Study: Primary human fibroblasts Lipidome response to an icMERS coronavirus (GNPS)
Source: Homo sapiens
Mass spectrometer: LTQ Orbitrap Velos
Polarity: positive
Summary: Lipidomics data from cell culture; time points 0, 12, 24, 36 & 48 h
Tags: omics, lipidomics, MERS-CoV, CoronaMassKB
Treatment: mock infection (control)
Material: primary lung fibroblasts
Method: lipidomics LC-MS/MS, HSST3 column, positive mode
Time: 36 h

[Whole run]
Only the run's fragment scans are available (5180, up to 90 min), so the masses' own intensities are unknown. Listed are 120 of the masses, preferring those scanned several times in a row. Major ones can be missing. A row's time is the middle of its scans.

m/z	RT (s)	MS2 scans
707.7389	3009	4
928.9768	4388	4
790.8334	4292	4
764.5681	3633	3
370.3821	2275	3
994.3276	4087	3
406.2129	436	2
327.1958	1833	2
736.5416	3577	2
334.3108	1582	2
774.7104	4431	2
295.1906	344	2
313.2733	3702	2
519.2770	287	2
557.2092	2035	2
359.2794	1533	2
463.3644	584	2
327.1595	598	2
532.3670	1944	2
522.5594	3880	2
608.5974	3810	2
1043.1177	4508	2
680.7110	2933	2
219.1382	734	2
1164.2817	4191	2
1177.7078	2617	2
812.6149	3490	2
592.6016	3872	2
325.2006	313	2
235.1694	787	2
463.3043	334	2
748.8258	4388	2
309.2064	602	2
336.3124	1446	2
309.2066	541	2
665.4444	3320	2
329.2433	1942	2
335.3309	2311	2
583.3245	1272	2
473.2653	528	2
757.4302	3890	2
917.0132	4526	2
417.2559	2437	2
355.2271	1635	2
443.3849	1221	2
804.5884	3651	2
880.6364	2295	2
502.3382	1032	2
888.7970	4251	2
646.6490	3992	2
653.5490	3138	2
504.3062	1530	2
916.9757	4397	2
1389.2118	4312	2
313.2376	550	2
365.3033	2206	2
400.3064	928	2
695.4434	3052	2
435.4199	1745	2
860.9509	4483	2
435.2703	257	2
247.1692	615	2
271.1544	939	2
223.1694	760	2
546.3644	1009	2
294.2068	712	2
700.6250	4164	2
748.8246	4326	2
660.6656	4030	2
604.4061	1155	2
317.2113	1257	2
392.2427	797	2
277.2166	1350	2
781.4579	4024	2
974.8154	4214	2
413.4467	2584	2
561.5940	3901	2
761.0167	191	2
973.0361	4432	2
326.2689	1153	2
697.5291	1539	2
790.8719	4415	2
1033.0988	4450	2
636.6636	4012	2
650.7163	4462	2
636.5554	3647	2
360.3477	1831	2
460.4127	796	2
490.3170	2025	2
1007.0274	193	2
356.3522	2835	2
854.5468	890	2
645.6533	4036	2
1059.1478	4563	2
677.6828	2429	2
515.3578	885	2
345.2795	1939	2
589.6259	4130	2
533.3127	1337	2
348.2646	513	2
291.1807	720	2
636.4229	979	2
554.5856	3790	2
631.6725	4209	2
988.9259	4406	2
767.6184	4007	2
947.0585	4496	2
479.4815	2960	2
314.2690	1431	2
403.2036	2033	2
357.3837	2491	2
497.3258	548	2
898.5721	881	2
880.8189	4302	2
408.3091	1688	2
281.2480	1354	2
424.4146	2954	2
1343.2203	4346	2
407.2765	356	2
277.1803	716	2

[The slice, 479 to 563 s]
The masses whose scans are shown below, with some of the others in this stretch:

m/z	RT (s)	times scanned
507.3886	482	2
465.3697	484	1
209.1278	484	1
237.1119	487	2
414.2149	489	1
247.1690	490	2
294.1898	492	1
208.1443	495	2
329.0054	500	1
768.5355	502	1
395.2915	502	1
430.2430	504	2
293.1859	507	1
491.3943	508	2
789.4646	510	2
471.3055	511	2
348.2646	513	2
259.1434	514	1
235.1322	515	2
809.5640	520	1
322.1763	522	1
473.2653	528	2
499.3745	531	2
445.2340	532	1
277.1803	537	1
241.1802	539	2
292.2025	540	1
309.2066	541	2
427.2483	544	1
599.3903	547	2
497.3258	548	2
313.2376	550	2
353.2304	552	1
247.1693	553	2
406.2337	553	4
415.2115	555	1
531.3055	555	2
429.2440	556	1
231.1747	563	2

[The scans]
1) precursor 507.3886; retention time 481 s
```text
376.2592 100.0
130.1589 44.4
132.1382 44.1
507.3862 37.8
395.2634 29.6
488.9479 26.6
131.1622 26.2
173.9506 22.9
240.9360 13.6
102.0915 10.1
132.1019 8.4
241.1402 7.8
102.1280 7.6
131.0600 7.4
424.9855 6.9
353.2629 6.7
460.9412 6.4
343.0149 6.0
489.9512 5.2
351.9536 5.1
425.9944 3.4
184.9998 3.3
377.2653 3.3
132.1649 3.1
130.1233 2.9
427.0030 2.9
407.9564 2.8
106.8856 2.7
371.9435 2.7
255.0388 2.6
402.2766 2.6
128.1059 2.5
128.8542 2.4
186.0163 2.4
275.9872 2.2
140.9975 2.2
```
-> By mass alone: 132.1382 C7H18NO+, 131.0600 C8H7N2+, 130.1589 C8H20N+, 102.1280 C6H16N+.

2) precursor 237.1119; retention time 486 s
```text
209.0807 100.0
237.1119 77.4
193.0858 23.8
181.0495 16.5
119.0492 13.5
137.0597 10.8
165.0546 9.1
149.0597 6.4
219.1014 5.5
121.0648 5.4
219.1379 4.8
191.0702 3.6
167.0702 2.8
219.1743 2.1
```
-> Likely formula C13H16O4 ([M+H]+, ion C13H17O4+).
Peaks: 237.1119 C13H17O4+ precursor; 219.1014 C13H15O3+ (loss of H2O); 209.0807 C11H13O4+ (loss of C2H4); 193.0858 C11H13O3+ (loss of C2H4O); 181.0495 C9H9O4+ (loss of C4H8); 165.0546 C9H9O3+ (loss of C4H8O); 149.0597 C9H9O2+ (loss of C4H8O2); 137.0597 C8H9O2+; 121.0648 C8H9O+; 119.0492 C8H7O+

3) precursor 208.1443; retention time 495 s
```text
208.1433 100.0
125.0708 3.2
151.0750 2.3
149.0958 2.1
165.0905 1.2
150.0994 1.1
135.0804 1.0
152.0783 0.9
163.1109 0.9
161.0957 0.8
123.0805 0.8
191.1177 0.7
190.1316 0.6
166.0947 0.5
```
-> Likely formula C11H17N3O ([M+H]+, ion C11H18N3O+).
Peaks: 208.1433 C11H18N3O+ precursor; 191.1177 C11H15N2O+ (loss of NH3); 165.0905 C8H11N3O+•; 151.0750 C7H9N3O+•; 149.0958 C10H13O+ (loss of CH5N3); 135.0804 C9H11O+ (loss of C2H7N3); 125.0708 C6H9N2O+ (loss of C5H9N); 123.0805 C8H11O+ (loss of C3H7N3)

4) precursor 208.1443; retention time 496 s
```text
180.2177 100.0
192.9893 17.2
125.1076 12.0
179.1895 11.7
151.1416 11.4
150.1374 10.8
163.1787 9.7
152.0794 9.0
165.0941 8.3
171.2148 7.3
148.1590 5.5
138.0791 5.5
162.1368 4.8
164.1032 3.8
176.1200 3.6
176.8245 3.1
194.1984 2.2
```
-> Ion formula C11H18N3O+; adduct and structure open. This scan alone may not settle the call.

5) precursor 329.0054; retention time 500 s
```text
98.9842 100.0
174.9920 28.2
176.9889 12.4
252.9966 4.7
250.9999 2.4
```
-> Likely formula C10H14N2O4S2 ([M+K]+, ion C10H14KN2O4S2+). Likely class: Benzene and substituted derivatives.
Peaks: 176.9889 C6H6KN2S+; 174.9920 C5H5NO4S+•; 98.9842 C2H4KO2+

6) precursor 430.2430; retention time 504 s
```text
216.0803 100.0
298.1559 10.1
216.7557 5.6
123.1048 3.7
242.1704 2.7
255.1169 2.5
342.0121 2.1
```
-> Likely COC(=O)CCC(=O)OCCN1C(C)(C)CC(OC(=O)CCC(=O)OC)CC1(C)C (C21H35NO8, [M+H]+). This scan alone may not settle the call.
Peaks: 298.1559 C19H22O3+•; 216.0803 C16H10N+
Candidates for C21H35NO8 [M+H]+, with the chance of each: COC(=O)CCC(=O)OCCN1C(C)(C)CC(OC(=O)CCC(=O)OC)CC1(C)C, p=0.73; none of these, p=0.27

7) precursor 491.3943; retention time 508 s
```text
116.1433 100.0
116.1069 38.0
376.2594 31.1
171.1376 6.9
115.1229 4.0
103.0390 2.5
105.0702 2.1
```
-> By mass alone: 116.1433 C7H18N+. Formula candidates: C28H51N4O3+, score 0.43.

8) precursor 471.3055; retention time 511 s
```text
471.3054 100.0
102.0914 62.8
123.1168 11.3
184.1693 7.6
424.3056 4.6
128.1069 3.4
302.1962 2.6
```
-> Likely formula C24H42N2O7 ([M+H]+, ion C24H43N2O7+).
Peaks: 471.3054 C24H43N2O7+ precursor; 302.1962 C15H28NO5+; 184.1693 C11H22NO+; 128.1069 C7H14NO+; 123.1168 C9H15+; 102.0914 C5H12NO+

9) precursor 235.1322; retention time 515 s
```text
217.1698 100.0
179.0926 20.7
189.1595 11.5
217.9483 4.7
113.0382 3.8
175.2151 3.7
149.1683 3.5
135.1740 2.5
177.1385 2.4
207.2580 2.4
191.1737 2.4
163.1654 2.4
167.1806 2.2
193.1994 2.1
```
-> Ion formula C14H19O3+; adduct and structure open. This scan alone may not settle the call. Some main peaks are unassigned, so the spectrum may be mixed.

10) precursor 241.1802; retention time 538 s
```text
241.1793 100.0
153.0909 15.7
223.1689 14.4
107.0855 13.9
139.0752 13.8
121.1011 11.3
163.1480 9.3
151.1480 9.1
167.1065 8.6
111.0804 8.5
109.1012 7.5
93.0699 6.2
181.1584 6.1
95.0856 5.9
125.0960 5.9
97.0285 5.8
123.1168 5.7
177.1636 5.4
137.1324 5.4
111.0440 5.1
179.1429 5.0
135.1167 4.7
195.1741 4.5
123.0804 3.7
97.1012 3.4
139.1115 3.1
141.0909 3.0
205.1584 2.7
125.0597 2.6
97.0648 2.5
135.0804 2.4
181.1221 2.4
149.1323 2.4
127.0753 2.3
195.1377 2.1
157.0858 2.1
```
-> Ion formula C14H25O3+; adduct and structure open.
Peaks: 241.1793 C14H25O3+ precursor; 223.1689 C14H23O2+ (loss of H2O); 205.1584 C14H21O+ (loss of 2 H2O); 195.1741 C13H23O+ (loss of CH2O2); 195.1377 C12H19O2+ (loss of C2H6O); 181.1584 C12H21O+ (loss of C2H4O2); 181.1221 C11H17O2+ (loss of C3H8O); 179.1429 C12H19O+ (loss of C2H6O2); 177.1636 C13H21+ (loss of CH2O2 + H2O); 167.1065 C10H15O2+ (loss of C4H10O); 163.1480 C12H19+ (loss of C2H6O3); 157.0858 C8H13O3+ (loss of C6H12); 153.0909 C9H13O2+ (loss of C5H12O); 151.1480 C11H19+ (loss of C3H6O3); 149.1323 C11H17+ (loss of C3H8O3); 141.0909 C8H13O2+; 139.1115 C9H15O+; 139.0752 C8H11O2+; 137.1324 C10H17+; 135.1167 C10H15+; 127.0753 C7H11O2+; 125.0960 C8H13O+; 125.0597 C7H9O2+; 123.1168 C9H15+; 123.0804 C8H11O+; 121.1011 C9H13+; 111.0804 C7H11O+; 111.0440 C6H7O2+; 109.1012 C8H13+; 107.0855 C8H11+; 97.1012 C7H13+; 97.0648 C6H9O+; 97.0285 C5H5O2+; 95.0856 C7H11+; 93.0699 C7H9+

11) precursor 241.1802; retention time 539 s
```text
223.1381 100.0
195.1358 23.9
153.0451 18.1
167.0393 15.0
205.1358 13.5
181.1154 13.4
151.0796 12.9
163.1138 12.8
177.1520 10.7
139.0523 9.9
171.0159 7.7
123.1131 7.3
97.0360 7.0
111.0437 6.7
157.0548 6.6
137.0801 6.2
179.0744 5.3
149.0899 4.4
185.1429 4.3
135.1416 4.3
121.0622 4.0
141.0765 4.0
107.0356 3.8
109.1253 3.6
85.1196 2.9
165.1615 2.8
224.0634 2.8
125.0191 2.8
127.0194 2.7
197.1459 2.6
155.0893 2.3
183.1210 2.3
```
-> Ion formula C14H25O3+; adduct and structure open. This scan alone may not settle the call. Some main peaks are unassigned, so the spectrum may be mixed.

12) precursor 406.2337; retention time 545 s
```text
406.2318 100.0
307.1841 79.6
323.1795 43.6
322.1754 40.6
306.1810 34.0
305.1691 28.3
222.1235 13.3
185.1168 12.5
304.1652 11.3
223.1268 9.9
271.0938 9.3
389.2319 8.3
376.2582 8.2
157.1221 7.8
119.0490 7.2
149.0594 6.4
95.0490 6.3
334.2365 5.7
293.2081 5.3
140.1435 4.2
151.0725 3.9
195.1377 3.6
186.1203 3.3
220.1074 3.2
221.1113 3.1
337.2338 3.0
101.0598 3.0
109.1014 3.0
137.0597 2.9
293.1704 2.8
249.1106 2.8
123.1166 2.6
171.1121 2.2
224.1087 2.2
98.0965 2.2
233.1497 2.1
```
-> Ion formula probably C21H32N3O5+. This scan alone may not settle the call.

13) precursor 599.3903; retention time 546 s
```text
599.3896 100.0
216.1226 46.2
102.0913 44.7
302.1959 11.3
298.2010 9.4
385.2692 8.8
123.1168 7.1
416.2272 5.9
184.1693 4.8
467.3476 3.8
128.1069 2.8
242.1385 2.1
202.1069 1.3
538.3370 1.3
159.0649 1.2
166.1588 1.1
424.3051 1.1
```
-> By mass alone: 123.1168 C9H15+. Formula candidates: C31H55N2O9+, score 0.12.

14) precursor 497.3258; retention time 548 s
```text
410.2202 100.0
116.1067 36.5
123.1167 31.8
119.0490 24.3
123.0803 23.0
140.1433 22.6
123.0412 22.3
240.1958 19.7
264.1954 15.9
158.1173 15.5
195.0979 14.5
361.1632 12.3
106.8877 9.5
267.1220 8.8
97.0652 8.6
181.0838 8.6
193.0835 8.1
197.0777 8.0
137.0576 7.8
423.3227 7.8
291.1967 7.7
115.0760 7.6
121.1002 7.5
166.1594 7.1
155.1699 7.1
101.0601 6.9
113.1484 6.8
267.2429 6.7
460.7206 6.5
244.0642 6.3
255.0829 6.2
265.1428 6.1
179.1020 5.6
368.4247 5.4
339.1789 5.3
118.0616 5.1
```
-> By mass alone: 166.1594 C11H20N+, 140.1433 C9H18N+, 123.1167 C9H15+, 115.0760 C6H11O2+.

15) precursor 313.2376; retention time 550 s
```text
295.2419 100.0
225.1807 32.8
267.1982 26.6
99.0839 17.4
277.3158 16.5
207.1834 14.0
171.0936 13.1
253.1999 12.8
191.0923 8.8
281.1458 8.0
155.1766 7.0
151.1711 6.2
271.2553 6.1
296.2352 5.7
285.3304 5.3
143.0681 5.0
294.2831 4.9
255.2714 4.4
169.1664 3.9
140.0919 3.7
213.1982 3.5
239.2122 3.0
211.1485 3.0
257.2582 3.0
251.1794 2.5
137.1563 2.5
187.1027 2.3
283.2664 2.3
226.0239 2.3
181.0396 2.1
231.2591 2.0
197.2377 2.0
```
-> Ion formula probably C18H33O4+. This scan alone may not settle the call. Some main peaks are unassigned, so the spectrum may be mixed.

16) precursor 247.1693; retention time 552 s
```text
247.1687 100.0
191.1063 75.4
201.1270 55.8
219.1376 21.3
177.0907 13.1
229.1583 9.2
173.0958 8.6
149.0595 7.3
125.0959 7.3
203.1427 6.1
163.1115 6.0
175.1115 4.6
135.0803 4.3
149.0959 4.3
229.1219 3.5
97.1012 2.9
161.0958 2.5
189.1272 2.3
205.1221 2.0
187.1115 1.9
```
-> Ion formula C16H23O2+; adduct and structure open.
Peaks: 247.1687 C16H23O2+ precursor; 229.1583 C16H21O+ (loss of H2O); 219.1376 C14H19O2+ (loss of C2H4); 203.1427 C14H19O+ (loss of C2H4O); 201.1270 C14H17O+ (loss of C2H6O); 191.1063 C12H15O2+ (loss of C4H8); 177.0907 C11H13O2+ (loss of C5H10); 175.1115 C12H15O+ (loss of C4H8O); 173.0958 C12H13O+ (loss of C4H10O); 163.1115 C11H15O+ (loss of C5H8O); 149.0959 C10H13O+ (loss of C6H10O); 149.0595 C9H9O2+ (loss of C7H14); 135.0803 C9H11O+; 125.0959 C8H13O+

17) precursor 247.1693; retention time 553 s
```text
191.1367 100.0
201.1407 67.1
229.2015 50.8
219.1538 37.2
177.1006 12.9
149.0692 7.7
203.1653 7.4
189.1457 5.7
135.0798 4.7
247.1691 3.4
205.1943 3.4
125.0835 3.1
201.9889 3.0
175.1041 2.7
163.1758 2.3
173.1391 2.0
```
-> Ion formula C16H23O2+; adduct and structure open. This scan alone may not settle the call. Some main peaks are unassigned, so the spectrum may be mixed.

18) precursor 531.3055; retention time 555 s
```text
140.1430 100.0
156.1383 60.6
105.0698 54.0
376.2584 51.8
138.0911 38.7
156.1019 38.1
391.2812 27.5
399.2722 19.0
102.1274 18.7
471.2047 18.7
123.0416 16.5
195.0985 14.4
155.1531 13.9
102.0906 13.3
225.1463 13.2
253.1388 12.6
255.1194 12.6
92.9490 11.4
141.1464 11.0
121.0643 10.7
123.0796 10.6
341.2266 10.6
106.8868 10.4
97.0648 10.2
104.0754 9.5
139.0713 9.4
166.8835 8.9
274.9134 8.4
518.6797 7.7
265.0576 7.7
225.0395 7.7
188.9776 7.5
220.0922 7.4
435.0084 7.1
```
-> By mass alone: 155.1531 C9H19N2+, 140.1430 C9H18N+, 105.0698 C8H9+, 102.1274 C6H16N+. Formula candidates: C29H43N2O7+, score 0.15.

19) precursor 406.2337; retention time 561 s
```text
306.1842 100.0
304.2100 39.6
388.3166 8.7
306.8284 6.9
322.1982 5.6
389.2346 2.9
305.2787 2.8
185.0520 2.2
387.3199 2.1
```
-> Likely formula C21H31N3O5 ([M+H]+, ion C21H32N3O5+). This scan alone may not settle the call.
Peaks: 306.1842 C18H26O4+•

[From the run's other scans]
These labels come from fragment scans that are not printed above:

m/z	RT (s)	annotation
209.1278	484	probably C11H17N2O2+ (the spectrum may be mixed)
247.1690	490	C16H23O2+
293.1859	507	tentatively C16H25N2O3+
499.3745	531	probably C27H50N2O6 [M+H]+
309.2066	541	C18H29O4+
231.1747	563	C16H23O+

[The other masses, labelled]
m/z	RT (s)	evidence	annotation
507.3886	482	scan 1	no label
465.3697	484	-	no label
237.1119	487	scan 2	probably C13H16O4 [M+H]+
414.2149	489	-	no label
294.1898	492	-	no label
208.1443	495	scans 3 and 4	probably C11H17N3O [M+H]+
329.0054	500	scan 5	probably C10H14N2O4S2 [M+K]+
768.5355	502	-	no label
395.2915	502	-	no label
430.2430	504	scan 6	likely COC(=O)CCC(=O)OCCN1C(C)(C)CC(OC(=O)CCC(=O)OC)CC1(C)C, C21H35NO8 [M+H]+, usually a lab contaminant
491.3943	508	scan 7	no label
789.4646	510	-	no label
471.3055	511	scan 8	probably C24H42N2O7 [M+H]+
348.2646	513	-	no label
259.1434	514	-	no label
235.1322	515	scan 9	probably C14H19O3+ (the spectrum may be mixed)
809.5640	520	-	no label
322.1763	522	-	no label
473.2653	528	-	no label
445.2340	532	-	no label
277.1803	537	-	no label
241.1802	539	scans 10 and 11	C14H25O3+
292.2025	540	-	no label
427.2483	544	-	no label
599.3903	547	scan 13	no label
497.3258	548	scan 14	no label
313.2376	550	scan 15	tentatively C18H33O4+ (the spectrum may be mixed)
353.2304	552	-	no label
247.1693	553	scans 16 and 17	C16H23O2+
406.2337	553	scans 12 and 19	probably C21H31N3O5 [M+H]+
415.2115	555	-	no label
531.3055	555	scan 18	no label
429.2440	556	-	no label